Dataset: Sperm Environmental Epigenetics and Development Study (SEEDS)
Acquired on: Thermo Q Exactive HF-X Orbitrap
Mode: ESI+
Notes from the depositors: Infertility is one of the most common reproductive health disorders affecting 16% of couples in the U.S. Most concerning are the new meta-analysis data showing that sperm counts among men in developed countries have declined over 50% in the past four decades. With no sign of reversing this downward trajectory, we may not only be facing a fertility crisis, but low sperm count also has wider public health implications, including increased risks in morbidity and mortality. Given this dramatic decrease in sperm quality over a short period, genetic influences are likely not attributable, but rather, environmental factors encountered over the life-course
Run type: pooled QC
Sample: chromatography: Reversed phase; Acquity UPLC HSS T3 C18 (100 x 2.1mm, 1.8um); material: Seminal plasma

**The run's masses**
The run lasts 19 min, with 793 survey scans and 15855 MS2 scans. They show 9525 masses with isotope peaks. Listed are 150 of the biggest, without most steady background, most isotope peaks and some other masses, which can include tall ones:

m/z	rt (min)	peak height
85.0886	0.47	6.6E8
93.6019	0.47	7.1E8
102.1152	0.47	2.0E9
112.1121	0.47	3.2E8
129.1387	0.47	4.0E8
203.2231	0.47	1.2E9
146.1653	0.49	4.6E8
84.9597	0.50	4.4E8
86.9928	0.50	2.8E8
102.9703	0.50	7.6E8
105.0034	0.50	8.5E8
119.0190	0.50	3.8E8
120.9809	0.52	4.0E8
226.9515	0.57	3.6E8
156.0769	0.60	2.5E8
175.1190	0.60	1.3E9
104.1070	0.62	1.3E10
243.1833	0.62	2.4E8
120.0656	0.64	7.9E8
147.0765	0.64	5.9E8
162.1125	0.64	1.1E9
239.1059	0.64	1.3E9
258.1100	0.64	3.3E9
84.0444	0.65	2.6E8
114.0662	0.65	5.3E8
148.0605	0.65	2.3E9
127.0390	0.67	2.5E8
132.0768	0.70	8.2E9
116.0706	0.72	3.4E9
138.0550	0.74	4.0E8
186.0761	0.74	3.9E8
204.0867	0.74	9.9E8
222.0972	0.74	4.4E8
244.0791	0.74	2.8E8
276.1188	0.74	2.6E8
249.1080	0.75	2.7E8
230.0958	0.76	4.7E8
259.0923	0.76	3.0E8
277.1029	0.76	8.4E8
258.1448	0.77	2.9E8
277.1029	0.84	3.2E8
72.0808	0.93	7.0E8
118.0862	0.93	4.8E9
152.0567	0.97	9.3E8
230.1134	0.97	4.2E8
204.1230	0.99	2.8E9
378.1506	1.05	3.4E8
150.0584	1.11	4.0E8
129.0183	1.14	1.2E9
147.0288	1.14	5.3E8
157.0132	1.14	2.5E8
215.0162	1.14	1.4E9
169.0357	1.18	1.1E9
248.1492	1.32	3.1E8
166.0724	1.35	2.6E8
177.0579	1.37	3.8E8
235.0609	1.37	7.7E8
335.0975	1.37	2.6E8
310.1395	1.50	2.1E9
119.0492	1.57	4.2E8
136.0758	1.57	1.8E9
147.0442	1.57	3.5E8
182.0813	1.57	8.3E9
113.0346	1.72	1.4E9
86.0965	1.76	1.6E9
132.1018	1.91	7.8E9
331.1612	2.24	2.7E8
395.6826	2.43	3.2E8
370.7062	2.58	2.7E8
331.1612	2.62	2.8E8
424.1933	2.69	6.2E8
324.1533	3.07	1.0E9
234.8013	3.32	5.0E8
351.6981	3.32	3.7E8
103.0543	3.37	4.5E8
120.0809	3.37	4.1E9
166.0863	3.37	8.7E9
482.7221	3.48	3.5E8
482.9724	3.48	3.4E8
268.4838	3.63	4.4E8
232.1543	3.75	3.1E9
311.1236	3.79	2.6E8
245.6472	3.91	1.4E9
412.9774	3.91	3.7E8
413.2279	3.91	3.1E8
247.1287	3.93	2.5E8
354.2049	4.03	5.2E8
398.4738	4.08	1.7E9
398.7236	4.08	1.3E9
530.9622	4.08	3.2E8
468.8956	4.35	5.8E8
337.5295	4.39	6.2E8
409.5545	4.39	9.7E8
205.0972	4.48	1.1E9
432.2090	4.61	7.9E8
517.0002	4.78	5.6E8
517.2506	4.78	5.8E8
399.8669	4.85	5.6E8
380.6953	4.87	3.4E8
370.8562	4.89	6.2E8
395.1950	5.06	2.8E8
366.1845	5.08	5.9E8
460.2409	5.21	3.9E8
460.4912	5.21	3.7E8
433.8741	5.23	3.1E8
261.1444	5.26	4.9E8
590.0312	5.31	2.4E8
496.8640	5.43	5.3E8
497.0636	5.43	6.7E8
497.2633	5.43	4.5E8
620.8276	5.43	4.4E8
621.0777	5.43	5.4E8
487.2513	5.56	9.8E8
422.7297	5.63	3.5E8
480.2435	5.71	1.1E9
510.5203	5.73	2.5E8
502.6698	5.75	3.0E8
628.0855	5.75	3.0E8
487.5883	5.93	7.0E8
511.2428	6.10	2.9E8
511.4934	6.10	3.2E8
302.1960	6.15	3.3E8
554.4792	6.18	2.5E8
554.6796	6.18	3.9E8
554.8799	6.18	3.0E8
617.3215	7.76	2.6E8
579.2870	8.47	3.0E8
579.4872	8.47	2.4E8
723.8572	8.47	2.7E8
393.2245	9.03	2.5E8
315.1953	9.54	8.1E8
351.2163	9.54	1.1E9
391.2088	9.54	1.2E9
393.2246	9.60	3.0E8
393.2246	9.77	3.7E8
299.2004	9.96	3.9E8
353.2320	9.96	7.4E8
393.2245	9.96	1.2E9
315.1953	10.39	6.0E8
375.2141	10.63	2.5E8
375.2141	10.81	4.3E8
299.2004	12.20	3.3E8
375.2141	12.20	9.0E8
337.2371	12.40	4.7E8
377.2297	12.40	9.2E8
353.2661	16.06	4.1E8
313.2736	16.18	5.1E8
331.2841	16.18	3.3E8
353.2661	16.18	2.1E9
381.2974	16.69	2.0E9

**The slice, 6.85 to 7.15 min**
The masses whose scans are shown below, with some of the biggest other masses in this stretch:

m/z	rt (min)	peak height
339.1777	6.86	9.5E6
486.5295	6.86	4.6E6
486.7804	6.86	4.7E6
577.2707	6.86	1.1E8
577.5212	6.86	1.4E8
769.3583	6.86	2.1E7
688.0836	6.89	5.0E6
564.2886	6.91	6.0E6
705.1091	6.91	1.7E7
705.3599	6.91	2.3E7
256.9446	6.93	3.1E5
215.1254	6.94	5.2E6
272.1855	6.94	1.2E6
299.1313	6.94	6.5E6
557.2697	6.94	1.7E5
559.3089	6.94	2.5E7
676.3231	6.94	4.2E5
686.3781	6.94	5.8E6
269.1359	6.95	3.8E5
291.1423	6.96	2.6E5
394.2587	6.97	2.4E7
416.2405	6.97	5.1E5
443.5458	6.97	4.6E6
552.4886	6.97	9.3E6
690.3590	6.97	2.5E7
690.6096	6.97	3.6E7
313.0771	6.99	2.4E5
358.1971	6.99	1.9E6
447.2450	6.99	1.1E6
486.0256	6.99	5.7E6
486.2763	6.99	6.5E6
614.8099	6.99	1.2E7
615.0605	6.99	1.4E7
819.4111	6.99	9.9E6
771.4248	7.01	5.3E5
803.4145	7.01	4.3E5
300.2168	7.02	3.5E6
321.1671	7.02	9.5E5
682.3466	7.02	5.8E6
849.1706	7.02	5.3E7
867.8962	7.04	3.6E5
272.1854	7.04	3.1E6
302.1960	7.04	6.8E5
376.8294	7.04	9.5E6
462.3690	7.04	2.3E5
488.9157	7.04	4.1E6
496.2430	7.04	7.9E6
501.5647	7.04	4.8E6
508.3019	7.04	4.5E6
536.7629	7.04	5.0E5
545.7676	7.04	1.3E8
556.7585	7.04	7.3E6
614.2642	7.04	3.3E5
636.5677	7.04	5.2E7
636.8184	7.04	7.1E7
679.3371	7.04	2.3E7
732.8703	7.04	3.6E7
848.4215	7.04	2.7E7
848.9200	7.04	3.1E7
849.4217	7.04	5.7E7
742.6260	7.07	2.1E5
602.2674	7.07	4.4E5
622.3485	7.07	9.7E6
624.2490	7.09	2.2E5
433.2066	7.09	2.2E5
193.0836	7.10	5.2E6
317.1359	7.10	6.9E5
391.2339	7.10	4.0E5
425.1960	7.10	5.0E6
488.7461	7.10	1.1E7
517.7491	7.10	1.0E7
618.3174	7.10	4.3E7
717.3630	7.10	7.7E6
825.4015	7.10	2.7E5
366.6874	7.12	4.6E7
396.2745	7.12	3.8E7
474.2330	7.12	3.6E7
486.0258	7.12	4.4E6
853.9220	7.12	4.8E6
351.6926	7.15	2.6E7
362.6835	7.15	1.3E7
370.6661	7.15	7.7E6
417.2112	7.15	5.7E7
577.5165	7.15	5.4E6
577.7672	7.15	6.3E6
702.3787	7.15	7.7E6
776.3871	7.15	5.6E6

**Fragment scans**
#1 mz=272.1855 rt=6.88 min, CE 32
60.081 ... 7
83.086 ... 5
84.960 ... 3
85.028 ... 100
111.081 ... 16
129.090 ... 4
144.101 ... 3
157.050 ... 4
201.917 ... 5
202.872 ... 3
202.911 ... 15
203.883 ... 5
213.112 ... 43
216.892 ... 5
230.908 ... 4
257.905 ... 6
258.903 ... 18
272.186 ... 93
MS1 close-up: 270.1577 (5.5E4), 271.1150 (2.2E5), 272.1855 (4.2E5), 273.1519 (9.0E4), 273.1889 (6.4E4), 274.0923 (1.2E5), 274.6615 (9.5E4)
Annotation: Fragments are those of a acylcarnitine. Mass fits CAR 7:1, C14H25NO4, as [M+H]+.
Assigned peaks: m/z 60.081 C3H10N+; m/z 83.086 C6H11+; m/z 85.028 C4H5O2+; m/z 111.081 C7H11O+; m/z 157.050 C7H9O4+; m/z 213.112 C11H17O4+ (C3H9N lost); m/z 272.186 C14H26NO4+ (precursor)

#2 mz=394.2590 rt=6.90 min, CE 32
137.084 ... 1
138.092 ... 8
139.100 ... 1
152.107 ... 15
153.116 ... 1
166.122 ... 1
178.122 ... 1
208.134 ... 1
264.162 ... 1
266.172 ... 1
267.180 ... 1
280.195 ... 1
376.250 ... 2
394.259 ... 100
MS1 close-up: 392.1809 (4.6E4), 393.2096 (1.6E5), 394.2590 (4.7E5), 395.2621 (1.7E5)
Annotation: Ion formula C22H36NO5+; adduct and structure open.
Assigned peaks: m/z 138.092 C8H12NO+; m/z 152.107 C9H14NO+; m/z 178.122 C11H16NO+; m/z 376.250 C22H34NO4+ (H2O lost); m/z 394.259 C22H36NO5+ (precursor)

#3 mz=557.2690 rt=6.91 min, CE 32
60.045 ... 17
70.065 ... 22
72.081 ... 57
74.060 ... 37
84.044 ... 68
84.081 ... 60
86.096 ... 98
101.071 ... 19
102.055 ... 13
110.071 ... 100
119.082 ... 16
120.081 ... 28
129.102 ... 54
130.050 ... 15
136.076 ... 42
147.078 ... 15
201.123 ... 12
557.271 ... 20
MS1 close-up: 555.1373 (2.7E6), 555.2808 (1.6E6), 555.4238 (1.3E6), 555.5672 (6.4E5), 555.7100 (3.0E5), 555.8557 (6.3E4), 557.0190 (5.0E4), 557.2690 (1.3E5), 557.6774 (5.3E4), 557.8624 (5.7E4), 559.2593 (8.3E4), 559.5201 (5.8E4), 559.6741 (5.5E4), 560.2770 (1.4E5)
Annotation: Fragments with one fitting formula: 136.076 C8H10NO+, 130.050 C5H8NO3+, 129.102 C6H13N2O+, 120.081 C8H10N+, 110.071 C5H8N3+, 102.055 C4H8NO2+, 101.071 C4H9N2O+, 86.096 C5H12N+, 84.081 C5H10N+, 84.044 C4H6NO+, 74.060 C3H8NO+, 72.081 C4H10N+, 70.065 C4H8N+, 60.045 C2H6NO+. No confident formula. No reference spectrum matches. The spectrum may be mixed.

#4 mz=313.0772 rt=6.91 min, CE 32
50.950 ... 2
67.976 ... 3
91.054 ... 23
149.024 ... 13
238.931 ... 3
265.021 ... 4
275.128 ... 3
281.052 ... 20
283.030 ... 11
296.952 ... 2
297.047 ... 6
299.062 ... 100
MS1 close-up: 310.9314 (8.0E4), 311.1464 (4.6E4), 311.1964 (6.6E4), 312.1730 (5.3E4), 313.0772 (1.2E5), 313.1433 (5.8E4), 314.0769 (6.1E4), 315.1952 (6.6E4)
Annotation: Losses from the precursor: CH4O to 281.052. Fragments with one fitting formula: 91.054 C7H7+. No confident formula. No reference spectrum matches.

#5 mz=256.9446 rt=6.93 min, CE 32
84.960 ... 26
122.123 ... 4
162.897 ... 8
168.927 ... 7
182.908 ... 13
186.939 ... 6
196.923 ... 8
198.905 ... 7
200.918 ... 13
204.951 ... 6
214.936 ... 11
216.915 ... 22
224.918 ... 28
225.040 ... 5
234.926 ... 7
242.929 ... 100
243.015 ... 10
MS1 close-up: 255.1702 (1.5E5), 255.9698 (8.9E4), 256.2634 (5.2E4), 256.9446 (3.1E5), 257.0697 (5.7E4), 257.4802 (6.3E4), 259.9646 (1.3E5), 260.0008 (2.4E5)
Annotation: Likely inorganic or metal-containing ion.

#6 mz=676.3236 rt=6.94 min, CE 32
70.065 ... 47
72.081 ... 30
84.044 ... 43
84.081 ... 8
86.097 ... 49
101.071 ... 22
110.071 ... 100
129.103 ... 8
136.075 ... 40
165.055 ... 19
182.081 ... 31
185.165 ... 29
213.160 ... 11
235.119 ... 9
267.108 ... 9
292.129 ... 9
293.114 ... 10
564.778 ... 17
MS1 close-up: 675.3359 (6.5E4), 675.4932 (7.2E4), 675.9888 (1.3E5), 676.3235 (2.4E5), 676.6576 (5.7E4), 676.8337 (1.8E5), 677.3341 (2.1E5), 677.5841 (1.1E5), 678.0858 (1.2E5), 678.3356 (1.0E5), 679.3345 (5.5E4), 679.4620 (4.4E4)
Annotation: Fragments with one fitting formula: 136.075 C8H10NO+, 129.103 C6H13N2O+, 110.071 C5H8N3+, 101.071 C4H9N2O+, 86.097 C5H12N+, 84.081 C5H10N+, 84.044 C4H6NO+, 72.081 C4H10N+, 70.065 C4H8N+. Ranked ion formulas (unconfirmed): C37H46N3O9+, score 0.10. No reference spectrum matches. The spectrum may be mixed.

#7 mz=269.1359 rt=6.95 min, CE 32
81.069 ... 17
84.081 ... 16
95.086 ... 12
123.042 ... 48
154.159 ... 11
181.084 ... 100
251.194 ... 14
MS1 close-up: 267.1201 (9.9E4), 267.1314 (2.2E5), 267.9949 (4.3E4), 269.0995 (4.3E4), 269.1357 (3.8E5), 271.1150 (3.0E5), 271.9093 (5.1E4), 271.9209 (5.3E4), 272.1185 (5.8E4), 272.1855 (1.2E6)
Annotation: Fragments with one fitting formula: 84.081 C5H10N+, 81.069 C6H9+. No confident formula. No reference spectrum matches.

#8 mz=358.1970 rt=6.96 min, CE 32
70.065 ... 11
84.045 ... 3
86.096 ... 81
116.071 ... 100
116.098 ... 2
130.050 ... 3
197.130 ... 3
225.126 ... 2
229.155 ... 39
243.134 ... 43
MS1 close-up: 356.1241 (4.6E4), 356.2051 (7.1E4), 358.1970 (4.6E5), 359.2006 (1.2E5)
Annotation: Likely formula C16H27N3O6 ([M+H]+, ion C16H28N3O6+).
Assigned peaks: m/z 70.065 C4H8N+; m/z 86.096 C5H12N+; m/z 116.071 C5H10NO2+; m/z 229.155 C11H21N2O3+; m/z 243.134 C11H19N2O4+
Candidates for C16H27N3O6 [M+H]+, with the chance of each: 12% CCC(C)C(NC(=O)C(CO)NC(C)=O)C(=O)N1CCCC1C(=O)O (in silico); 88% none of these

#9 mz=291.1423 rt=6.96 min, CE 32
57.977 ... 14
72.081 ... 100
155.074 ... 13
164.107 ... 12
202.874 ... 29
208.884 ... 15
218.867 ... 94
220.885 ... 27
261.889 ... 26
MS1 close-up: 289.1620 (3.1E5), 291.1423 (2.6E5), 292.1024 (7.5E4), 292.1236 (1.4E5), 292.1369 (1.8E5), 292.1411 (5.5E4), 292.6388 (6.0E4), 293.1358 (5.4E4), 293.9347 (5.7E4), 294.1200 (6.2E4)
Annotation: Fragments with one fitting formula: 164.107 C10H14NO+, 72.081 C4H10N+. No confident formula. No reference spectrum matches.

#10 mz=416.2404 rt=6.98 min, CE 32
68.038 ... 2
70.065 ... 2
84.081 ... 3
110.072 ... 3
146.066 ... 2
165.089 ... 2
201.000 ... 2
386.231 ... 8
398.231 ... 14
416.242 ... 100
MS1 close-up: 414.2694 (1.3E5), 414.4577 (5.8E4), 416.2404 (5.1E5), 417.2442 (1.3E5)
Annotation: Best ion formula, uncertain: C22H35NNaO5+. This ion alone may not settle the call.
Assigned peaks: m/z 70.065 C4H8N+; m/z 84.081 C5H10N+; m/z 165.089 C8H14NaO2+; m/z 386.231 C21H33NNaO4+ (CH2O lost); m/z 398.231 C22H33NNaO4+ (H2O lost); m/z 416.242 C22H35NNaO5+ (precursor)

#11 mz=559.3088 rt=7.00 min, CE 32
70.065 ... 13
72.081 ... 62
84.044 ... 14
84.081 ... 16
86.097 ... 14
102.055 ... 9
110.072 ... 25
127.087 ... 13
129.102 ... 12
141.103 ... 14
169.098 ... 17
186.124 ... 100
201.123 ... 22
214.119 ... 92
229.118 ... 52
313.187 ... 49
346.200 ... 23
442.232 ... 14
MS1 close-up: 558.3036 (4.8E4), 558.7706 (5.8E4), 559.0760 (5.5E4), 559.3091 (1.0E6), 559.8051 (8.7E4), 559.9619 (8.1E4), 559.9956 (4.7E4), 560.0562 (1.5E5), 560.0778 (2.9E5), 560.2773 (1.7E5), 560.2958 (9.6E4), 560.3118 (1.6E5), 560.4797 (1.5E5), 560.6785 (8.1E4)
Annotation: Likely formula C24H42N6O9 ([M+H]+, ion C24H43N6O9+).
Assigned peaks: m/z 70.065 C4H8N+; m/z 72.081 C4H10N+; m/z 84.044 C4H6NO+; m/z 84.081 C5H10N+; m/z 86.097 C5H12N+; m/z 102.055 C4H8NO2+; m/z 110.072 C5H8N3+; m/z 127.087 C6H11N2O+; m/z 129.102 C6H13N2O+; m/z 141.103 C7H13N2O+; m/z 169.098 C8H13N2O2+; m/z 186.124 C8H16N3O2+; m/z 201.123 C9H17N2O3+; m/z 214.119 C9H16N3O3+; m/z 229.118 C10H17N2O4+; m/z 313.187 C14H25N4O4+
Candidates for C24H42N6O9 [M+H]+, with the chance of each: 15% CC(C)C(NC(=O)C(CCC(=O)O)NC(=O)C(NC(=O)C(NC(=O)C(N)CC(N)=O)C(C)C)C(C)C)C(=O)O (in silico); 85% none of these

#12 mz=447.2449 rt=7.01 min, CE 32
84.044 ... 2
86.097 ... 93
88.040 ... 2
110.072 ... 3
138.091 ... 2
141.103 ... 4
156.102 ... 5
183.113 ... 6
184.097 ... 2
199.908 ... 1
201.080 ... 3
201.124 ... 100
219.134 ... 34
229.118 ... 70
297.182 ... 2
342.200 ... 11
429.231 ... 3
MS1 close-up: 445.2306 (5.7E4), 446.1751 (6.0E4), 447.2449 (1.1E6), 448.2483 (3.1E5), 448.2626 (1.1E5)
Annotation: [M+H]+ of C19H34N4O8; a weak lead is Asp-Leu-Leu-Ser, CC(C)CC(NC(=O)C(N)CC(=O)O)C(=O)NC(CC(C)C)C(=O)NC(CO)C(=O)O or something close to it. Likely class: Polypeptides.
Assigned peaks: m/z 86.097 C5H12N+; m/z 141.103 C7H13N2O+; m/z 156.102 C8H14NO2+; m/z 183.113 C9H15N2O2+; m/z 201.124 C9H17N2O3+; m/z 219.134 C9H19N2O4+; m/z 229.118 C10H17N2O4+

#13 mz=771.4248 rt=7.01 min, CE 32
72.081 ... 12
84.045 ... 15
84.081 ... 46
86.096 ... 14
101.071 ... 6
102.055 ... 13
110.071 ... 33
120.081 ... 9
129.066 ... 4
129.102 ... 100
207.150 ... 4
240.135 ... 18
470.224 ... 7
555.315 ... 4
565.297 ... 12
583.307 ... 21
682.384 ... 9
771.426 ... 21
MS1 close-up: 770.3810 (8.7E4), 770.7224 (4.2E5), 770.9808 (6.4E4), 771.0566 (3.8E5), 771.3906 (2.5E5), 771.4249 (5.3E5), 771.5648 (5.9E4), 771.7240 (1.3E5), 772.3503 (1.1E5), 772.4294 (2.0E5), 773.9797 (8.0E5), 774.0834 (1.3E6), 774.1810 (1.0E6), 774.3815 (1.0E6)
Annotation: Fragments with one fitting formula: 129.102 C6H13N2O+, 120.081 C8H10N+, 110.071 C5H8N3+, 102.055 C4H8NO2+, 101.071 C4H9N2O+, 86.096 C5H12N+, 84.081 C5H10N+, 84.045 C4H6NO+, 72.081 C4H10N+. No confident formula. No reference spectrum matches. The spectrum may be mixed.

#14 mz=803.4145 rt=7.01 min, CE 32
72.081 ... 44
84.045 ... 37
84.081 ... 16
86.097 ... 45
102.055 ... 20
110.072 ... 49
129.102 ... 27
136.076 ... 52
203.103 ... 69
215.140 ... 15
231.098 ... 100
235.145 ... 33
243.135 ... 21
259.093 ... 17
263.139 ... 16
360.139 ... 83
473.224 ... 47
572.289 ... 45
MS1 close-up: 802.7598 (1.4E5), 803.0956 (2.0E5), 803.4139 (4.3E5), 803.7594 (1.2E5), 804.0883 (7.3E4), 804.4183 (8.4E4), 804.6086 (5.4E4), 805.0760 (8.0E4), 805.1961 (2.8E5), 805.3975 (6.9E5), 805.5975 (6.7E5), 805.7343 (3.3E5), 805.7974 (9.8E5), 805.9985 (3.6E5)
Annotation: Fragments with one fitting formula: 136.076 C8H10NO+, 110.072 C5H8N3+, 102.055 C4H8NO2+, 86.097 C5H12N+, 84.081 C5H10N+, 84.045 C4H6NO+, 72.081 C4H10N+. No confident formula. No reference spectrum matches. The spectrum may be mixed.

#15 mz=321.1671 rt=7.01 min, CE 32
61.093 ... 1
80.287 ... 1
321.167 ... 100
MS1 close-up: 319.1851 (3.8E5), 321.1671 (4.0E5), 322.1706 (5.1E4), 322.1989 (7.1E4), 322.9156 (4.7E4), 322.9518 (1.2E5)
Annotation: Best ion formula, uncertain: C16H26NaO5+. This ion alone may not settle the call.

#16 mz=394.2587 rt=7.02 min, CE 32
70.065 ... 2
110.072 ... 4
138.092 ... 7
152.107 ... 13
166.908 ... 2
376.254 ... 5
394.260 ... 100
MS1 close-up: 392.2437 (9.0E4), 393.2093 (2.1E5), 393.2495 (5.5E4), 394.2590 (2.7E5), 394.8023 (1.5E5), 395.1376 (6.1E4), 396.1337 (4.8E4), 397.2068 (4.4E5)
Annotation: Ion formula C22H36NO5+; adduct and structure open.
Assigned peaks: m/z 70.065 C4H8N+; m/z 138.092 C8H12NO+; m/z 152.107 C9H14NO+; m/z 394.260 C22H36NO5+ (precursor)

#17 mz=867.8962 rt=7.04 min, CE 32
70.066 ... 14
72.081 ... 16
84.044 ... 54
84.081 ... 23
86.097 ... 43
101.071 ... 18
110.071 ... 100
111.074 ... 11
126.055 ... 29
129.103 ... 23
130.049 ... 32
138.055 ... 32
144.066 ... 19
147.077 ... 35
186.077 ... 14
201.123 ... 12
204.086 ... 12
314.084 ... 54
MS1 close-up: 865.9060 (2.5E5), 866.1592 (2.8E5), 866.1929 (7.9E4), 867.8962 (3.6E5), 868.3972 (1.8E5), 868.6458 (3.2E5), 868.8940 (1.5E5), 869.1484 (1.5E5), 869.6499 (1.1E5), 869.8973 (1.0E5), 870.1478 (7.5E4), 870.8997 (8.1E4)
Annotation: Fragments with one fitting formula: 147.077 C5H11N2O3+, 144.066 C6H10NO3+, 129.103 C6H13N2O+, 126.055 C6H8NO2+, 110.071 C5H8N3+, 101.071 C4H9N2O+, 86.097 C5H12N+, 84.081 C5H10N+, 84.044 C4H6NO+, 72.081 C4H10N+, 70.066 C4H8N+. No confident formula. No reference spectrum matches. The spectrum may be mixed.

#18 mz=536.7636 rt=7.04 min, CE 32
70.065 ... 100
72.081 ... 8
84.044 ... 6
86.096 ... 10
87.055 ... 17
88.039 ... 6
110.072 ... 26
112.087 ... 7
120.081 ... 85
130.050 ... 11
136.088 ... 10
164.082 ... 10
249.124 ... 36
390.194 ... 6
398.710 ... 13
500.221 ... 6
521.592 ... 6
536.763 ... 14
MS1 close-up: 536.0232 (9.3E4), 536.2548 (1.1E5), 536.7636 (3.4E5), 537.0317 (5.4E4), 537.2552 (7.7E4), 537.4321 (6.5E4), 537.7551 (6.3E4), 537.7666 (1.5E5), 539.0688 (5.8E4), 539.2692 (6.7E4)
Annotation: Fragments with one fitting formula: 130.050 C5H8NO3+, 120.081 C8H10N+, 112.087 C5H10N3+, 110.072 C5H8N3+, 88.039 C3H6NO2+, 87.055 C3H7N2O+, 86.096 C5H12N+, 84.044 C4H6NO+, 72.081 C4H10N+, 70.065 C4H8N+. No confident formula. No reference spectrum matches. The spectrum may be mixed.

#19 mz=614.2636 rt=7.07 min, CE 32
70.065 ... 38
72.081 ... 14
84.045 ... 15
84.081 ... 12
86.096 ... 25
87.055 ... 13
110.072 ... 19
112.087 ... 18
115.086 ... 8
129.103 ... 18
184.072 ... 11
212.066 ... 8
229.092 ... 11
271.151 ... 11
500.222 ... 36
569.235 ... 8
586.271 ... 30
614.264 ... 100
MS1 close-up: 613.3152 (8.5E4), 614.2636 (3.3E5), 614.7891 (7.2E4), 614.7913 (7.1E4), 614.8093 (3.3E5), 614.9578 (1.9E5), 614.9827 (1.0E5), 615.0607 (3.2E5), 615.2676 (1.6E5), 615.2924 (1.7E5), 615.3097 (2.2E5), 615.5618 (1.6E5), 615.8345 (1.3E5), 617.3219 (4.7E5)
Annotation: Losses from the precursor: CO to 586.271. Fragments with one fitting formula: 129.103 C6H13N2O+, 112.087 C5H10N3+, 110.072 C5H8N3+, 87.055 C3H7N2O+, 86.096 C5H12N+, 84.081 C5H10N+, 84.045 C4H6NO+, 72.081 C4H10N+, 70.065 C4H8N+. Ranked ion formulas (unconfirmed): C30H40N5O7S+, score 0.10. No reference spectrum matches. The spectrum may be mixed.

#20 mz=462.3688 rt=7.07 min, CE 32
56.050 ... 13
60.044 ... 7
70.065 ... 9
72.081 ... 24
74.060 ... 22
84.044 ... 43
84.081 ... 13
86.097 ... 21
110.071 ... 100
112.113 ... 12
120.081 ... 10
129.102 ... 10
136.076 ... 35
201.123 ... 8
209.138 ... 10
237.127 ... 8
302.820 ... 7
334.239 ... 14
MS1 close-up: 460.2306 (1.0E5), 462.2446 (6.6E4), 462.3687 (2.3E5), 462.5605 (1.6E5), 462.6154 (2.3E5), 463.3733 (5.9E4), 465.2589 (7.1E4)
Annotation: Best ion formula, uncertain: C27H48N3O3+. The spectrum may be mixed.
Assigned peaks: m/z 56.050 C3H6N+; m/z 60.044 C2H6NO+; m/z 70.065 C4H8N+; m/z 72.081 C4H10N+; m/z 74.060 C3H8NO+; m/z 84.044 C4H6NO+; m/z 84.081 C5H10N+; m/z 86.097 C5H12N+; m/z 110.071 C5H8N3+; m/z 112.113 C7H14N+; m/z 120.081 C8H10N+; m/z 129.102 C6H13N2O+; m/z 136.076 C8H10NO+; m/z 201.123 C9H17N2O3+; m/z 237.127 C17H17O+; m/z 334.239 C20H32NO3+

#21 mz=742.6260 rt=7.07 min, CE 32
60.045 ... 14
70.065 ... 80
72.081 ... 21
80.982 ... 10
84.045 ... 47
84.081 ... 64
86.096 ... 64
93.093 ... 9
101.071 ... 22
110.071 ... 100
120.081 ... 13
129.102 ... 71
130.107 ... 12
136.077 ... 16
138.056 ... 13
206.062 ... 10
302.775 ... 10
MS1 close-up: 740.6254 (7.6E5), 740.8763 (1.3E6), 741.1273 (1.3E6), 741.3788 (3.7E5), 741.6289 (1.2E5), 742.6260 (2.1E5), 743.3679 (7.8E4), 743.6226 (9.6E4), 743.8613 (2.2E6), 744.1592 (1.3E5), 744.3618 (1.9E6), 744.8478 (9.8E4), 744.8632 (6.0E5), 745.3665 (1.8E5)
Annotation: Fragments with one fitting formula: 129.102 C6H13N2O+, 120.081 C8H10N+, 110.071 C5H8N3+, 101.071 C4H9N2O+, 86.096 C5H12N+, 84.081 C5H10N+, 84.045 C4H6NO+, 72.081 C4H10N+, 70.065 C4H8N+, 60.045 C2H6NO+. No confident formula. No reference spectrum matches.

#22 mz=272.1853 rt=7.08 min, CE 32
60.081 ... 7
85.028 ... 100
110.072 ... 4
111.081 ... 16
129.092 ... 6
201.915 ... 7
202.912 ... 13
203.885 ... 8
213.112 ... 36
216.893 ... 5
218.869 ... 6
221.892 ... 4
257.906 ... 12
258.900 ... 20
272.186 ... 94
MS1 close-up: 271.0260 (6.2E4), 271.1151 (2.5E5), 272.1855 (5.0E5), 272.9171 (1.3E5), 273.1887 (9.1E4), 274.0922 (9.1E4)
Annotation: Lipid: CAR 7:1 (C14H25NO4, [M+H]+). Double-bond position and branching are not determined.
Assigned peaks: m/z 60.081 C3H10N+; m/z 85.028 C4H5O2+; m/z 111.081 C7H11O+; m/z 129.092 C7H13O2+; m/z 213.112 C11H17O4+ (C3H9N lost); m/z 272.186 C14H26NO4+ (precursor)

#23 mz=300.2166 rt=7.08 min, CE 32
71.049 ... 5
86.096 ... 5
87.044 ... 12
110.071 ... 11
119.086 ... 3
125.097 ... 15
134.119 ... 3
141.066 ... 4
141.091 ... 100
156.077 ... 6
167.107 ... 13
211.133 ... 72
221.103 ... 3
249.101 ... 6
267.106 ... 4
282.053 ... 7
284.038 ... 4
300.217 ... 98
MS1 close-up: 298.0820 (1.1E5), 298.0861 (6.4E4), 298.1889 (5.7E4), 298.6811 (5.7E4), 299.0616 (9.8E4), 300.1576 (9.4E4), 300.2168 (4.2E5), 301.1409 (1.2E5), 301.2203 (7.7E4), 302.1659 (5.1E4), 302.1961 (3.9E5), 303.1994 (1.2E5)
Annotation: Ion formula C16H30NO4+; adduct and structure open.
Assigned peaks: m/z 71.049 C4H7O+; m/z 86.096 C5H12N+; m/z 87.044 C4H7O2+; m/z 125.097 C8H13O+; m/z 141.091 C8H13O2+; m/z 167.107 C10H15O2+; m/z 211.133 C12H19O3+ (C4H11NO lost); m/z 300.217 C16H30NO4+ (precursor)

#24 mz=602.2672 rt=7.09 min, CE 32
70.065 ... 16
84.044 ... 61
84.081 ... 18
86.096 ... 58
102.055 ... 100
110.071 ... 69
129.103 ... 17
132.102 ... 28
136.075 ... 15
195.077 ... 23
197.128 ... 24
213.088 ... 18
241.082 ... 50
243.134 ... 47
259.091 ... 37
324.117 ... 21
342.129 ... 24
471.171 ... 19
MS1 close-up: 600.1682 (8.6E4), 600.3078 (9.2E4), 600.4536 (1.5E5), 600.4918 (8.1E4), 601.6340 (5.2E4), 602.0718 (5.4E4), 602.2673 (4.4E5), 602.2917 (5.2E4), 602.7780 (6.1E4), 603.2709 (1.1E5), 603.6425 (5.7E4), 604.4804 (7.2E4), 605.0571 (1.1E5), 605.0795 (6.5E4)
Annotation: Fragments with one fitting formula: 136.075 C8H10NO+, 132.102 C6H14NO2+, 129.103 C6H13N2O+, 110.071 C5H8N3+, 102.055 C4H8NO2+, 86.096 C5H12N+, 84.081 C5H10N+, 84.044 C4H6NO+, 70.065 C4H8N+. Ranked ion formulas (unconfirmed): C25H40N5O12+, score 0.08. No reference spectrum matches.

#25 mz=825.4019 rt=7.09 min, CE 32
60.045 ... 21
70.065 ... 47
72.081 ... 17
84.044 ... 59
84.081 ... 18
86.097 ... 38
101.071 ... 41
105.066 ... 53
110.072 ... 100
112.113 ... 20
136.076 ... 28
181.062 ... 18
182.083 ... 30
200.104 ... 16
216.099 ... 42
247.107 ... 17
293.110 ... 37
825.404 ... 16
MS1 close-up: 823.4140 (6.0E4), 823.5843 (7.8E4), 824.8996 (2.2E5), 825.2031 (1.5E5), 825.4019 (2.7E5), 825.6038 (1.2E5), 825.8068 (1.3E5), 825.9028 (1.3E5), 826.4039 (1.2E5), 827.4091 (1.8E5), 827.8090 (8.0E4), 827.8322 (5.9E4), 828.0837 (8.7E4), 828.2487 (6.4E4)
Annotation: Fragments with one fitting formula: 136.076 C8H10NO+, 112.113 C7H14N+, 110.072 C5H8N3+, 105.066 C3H9N2O2+, 101.071 C4H9N2O+, 86.097 C5H12N+, 84.081 C5H10N+, 84.044 C4H6NO+, 72.081 C4H10N+, 70.065 C4H8N+, 60.045 C2H6NO+. No confident formula. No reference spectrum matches. The spectrum may be mixed.

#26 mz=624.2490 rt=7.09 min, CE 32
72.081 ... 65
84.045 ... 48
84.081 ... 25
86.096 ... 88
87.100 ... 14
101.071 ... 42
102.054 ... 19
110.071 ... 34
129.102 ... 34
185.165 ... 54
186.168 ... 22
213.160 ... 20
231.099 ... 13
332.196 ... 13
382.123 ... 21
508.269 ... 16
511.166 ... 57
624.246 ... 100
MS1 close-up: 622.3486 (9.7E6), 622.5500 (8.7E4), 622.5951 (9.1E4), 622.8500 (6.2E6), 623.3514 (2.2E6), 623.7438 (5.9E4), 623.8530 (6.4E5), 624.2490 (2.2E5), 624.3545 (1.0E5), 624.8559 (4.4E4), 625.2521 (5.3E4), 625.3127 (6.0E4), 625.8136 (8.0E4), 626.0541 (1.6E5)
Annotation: Fragments with one fitting formula: 129.102 C6H13N2O+, 110.071 C5H8N3+, 102.054 C4H8NO2+, 101.071 C4H9N2O+, 86.096 C5H12N+, 84.081 C5H10N+, 84.045 C4H6NO+, 72.081 C4H10N+. No confident formula. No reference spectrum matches. The spectrum may be mixed.

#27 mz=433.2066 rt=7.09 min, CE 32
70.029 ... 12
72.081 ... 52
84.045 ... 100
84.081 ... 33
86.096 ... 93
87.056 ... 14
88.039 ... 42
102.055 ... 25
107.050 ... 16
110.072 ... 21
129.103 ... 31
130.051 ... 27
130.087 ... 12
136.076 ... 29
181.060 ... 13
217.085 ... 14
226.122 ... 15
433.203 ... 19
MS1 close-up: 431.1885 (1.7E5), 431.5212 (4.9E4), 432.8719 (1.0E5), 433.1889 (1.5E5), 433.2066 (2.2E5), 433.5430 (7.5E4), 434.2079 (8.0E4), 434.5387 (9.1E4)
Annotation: Fragments with one fitting formula: 107.050 C7H7O+, 102.055 C4H8NO2+, 88.039 C3H6NO2+, 86.096 C5H12N+, 84.081 C5H10N+, 84.045 C4H6NO+, 72.081 C4H10N+, 70.029 C3H4NO+. No confident formula. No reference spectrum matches. The spectrum may be mixed.

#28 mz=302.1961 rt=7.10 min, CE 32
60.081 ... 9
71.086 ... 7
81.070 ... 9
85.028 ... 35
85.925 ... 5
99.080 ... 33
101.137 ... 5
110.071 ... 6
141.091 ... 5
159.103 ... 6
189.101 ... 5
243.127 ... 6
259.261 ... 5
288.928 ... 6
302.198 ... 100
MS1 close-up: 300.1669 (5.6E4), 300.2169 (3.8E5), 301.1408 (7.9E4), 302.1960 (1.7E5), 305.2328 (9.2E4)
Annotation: Fragments are those of a acylcarnitine. Mass fits CAR 8:1;O, C15H27NO5, as [M+H]+. Only the carbons, unsaturation and extra oxygens of the chain are known.
Assigned peaks: m/z 60.081 C3H10N+; m/z 71.086 C5H11+; m/z 81.070 C6H9+; m/z 85.028 C4H5O2+; m/z 99.080 C6H11O+; m/z 141.091 C8H13O2+; m/z 302.198 C15H28NO5+ (precursor)

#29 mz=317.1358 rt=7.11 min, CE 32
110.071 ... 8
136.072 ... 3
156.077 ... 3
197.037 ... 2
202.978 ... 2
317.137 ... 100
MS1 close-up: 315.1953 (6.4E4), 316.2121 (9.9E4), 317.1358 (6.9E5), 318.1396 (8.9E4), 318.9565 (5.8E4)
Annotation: Ion formula C16H22NaO5+; adduct and structure open. This ion alone may not settle the call.

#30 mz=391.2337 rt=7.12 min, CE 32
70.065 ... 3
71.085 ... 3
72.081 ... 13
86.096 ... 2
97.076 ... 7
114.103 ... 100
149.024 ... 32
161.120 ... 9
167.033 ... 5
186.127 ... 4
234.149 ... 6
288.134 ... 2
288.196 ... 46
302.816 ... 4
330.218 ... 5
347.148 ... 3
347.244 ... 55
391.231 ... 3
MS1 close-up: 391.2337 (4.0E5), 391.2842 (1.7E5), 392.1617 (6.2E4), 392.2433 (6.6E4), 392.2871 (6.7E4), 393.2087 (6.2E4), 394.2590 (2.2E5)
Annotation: Losses from the precursor: CO2 to 347.244. Ranked ion formulas (unconfirmed): C20H31N4O4+, score 0.67. If right, neutral C20H30N4O4, [M+H]+. Assuming C20H31N4O4+: assigned ions: 347.244 C19H31N4O2+, 330.218 C19H28N3O2+, 288.196 C18H26NO2+, 234.149 C14H20NO2+, 167.033 C8H7O4+, 149.024 C8H5O3+, 114.103 C5H12N3+, 97.076 C5H9N2+, 72.081 C4H10N+. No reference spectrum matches.

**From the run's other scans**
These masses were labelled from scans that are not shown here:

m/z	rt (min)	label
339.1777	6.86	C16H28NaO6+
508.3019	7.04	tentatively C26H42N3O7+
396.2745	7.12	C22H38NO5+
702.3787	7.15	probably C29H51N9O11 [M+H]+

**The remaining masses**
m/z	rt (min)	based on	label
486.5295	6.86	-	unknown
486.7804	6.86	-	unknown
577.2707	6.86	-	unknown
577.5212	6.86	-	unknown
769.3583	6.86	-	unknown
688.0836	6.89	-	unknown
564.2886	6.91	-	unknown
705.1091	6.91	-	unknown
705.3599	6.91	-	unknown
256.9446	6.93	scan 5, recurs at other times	probably an inorganic or metal-containing ion (perhaps background, or a peak's tail)
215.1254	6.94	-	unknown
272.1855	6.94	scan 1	CAR 7:1, C14H25NO4 [M+H]+
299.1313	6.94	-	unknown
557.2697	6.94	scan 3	unknown
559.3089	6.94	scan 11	probably C24H42N6O9 [M+H]+
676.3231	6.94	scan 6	unknown
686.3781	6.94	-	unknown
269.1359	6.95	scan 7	unknown
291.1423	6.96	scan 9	unknown
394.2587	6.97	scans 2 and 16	C22H36NO5+
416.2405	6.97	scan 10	tentatively C22H35NNaO5+
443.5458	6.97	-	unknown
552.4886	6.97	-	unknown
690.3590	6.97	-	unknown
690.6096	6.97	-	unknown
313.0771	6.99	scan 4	unknown
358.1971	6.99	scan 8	probably C16H27N3O6 [M+H]+
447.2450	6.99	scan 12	tentatively Asp-Leu-Leu-Ser or an isomer, C19H34N4O8 [M+H]+
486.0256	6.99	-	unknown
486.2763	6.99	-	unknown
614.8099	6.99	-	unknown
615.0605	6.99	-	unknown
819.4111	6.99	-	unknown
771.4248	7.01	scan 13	unknown
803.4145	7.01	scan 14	unknown
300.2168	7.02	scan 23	C16H30NO4+
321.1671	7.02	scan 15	tentatively C16H26NaO5+
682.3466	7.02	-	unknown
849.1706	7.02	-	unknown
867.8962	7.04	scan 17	unknown
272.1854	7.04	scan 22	CAR 7:1, C14H25NO4 [M+H]+
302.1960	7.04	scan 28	CAR 8:1;O, C15H27NO5 [M+H]+
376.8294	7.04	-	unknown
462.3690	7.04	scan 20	tentatively C27H48N3O3+ (the spectrum may be mixed)
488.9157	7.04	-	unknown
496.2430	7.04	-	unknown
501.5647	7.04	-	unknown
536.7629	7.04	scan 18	unknown
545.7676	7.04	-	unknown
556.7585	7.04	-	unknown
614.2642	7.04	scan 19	unknown
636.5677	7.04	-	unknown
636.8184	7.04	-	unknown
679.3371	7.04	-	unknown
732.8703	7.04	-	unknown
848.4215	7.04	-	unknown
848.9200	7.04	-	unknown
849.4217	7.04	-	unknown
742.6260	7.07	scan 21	unknown
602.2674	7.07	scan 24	unknown
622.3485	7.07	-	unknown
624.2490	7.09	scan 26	unknown
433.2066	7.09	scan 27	unknown
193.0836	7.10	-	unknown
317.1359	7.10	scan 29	probably C16H22NaO5+
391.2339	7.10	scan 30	unknown
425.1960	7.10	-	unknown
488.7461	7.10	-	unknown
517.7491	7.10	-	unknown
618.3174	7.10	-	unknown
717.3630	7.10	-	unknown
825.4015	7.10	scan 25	unknown
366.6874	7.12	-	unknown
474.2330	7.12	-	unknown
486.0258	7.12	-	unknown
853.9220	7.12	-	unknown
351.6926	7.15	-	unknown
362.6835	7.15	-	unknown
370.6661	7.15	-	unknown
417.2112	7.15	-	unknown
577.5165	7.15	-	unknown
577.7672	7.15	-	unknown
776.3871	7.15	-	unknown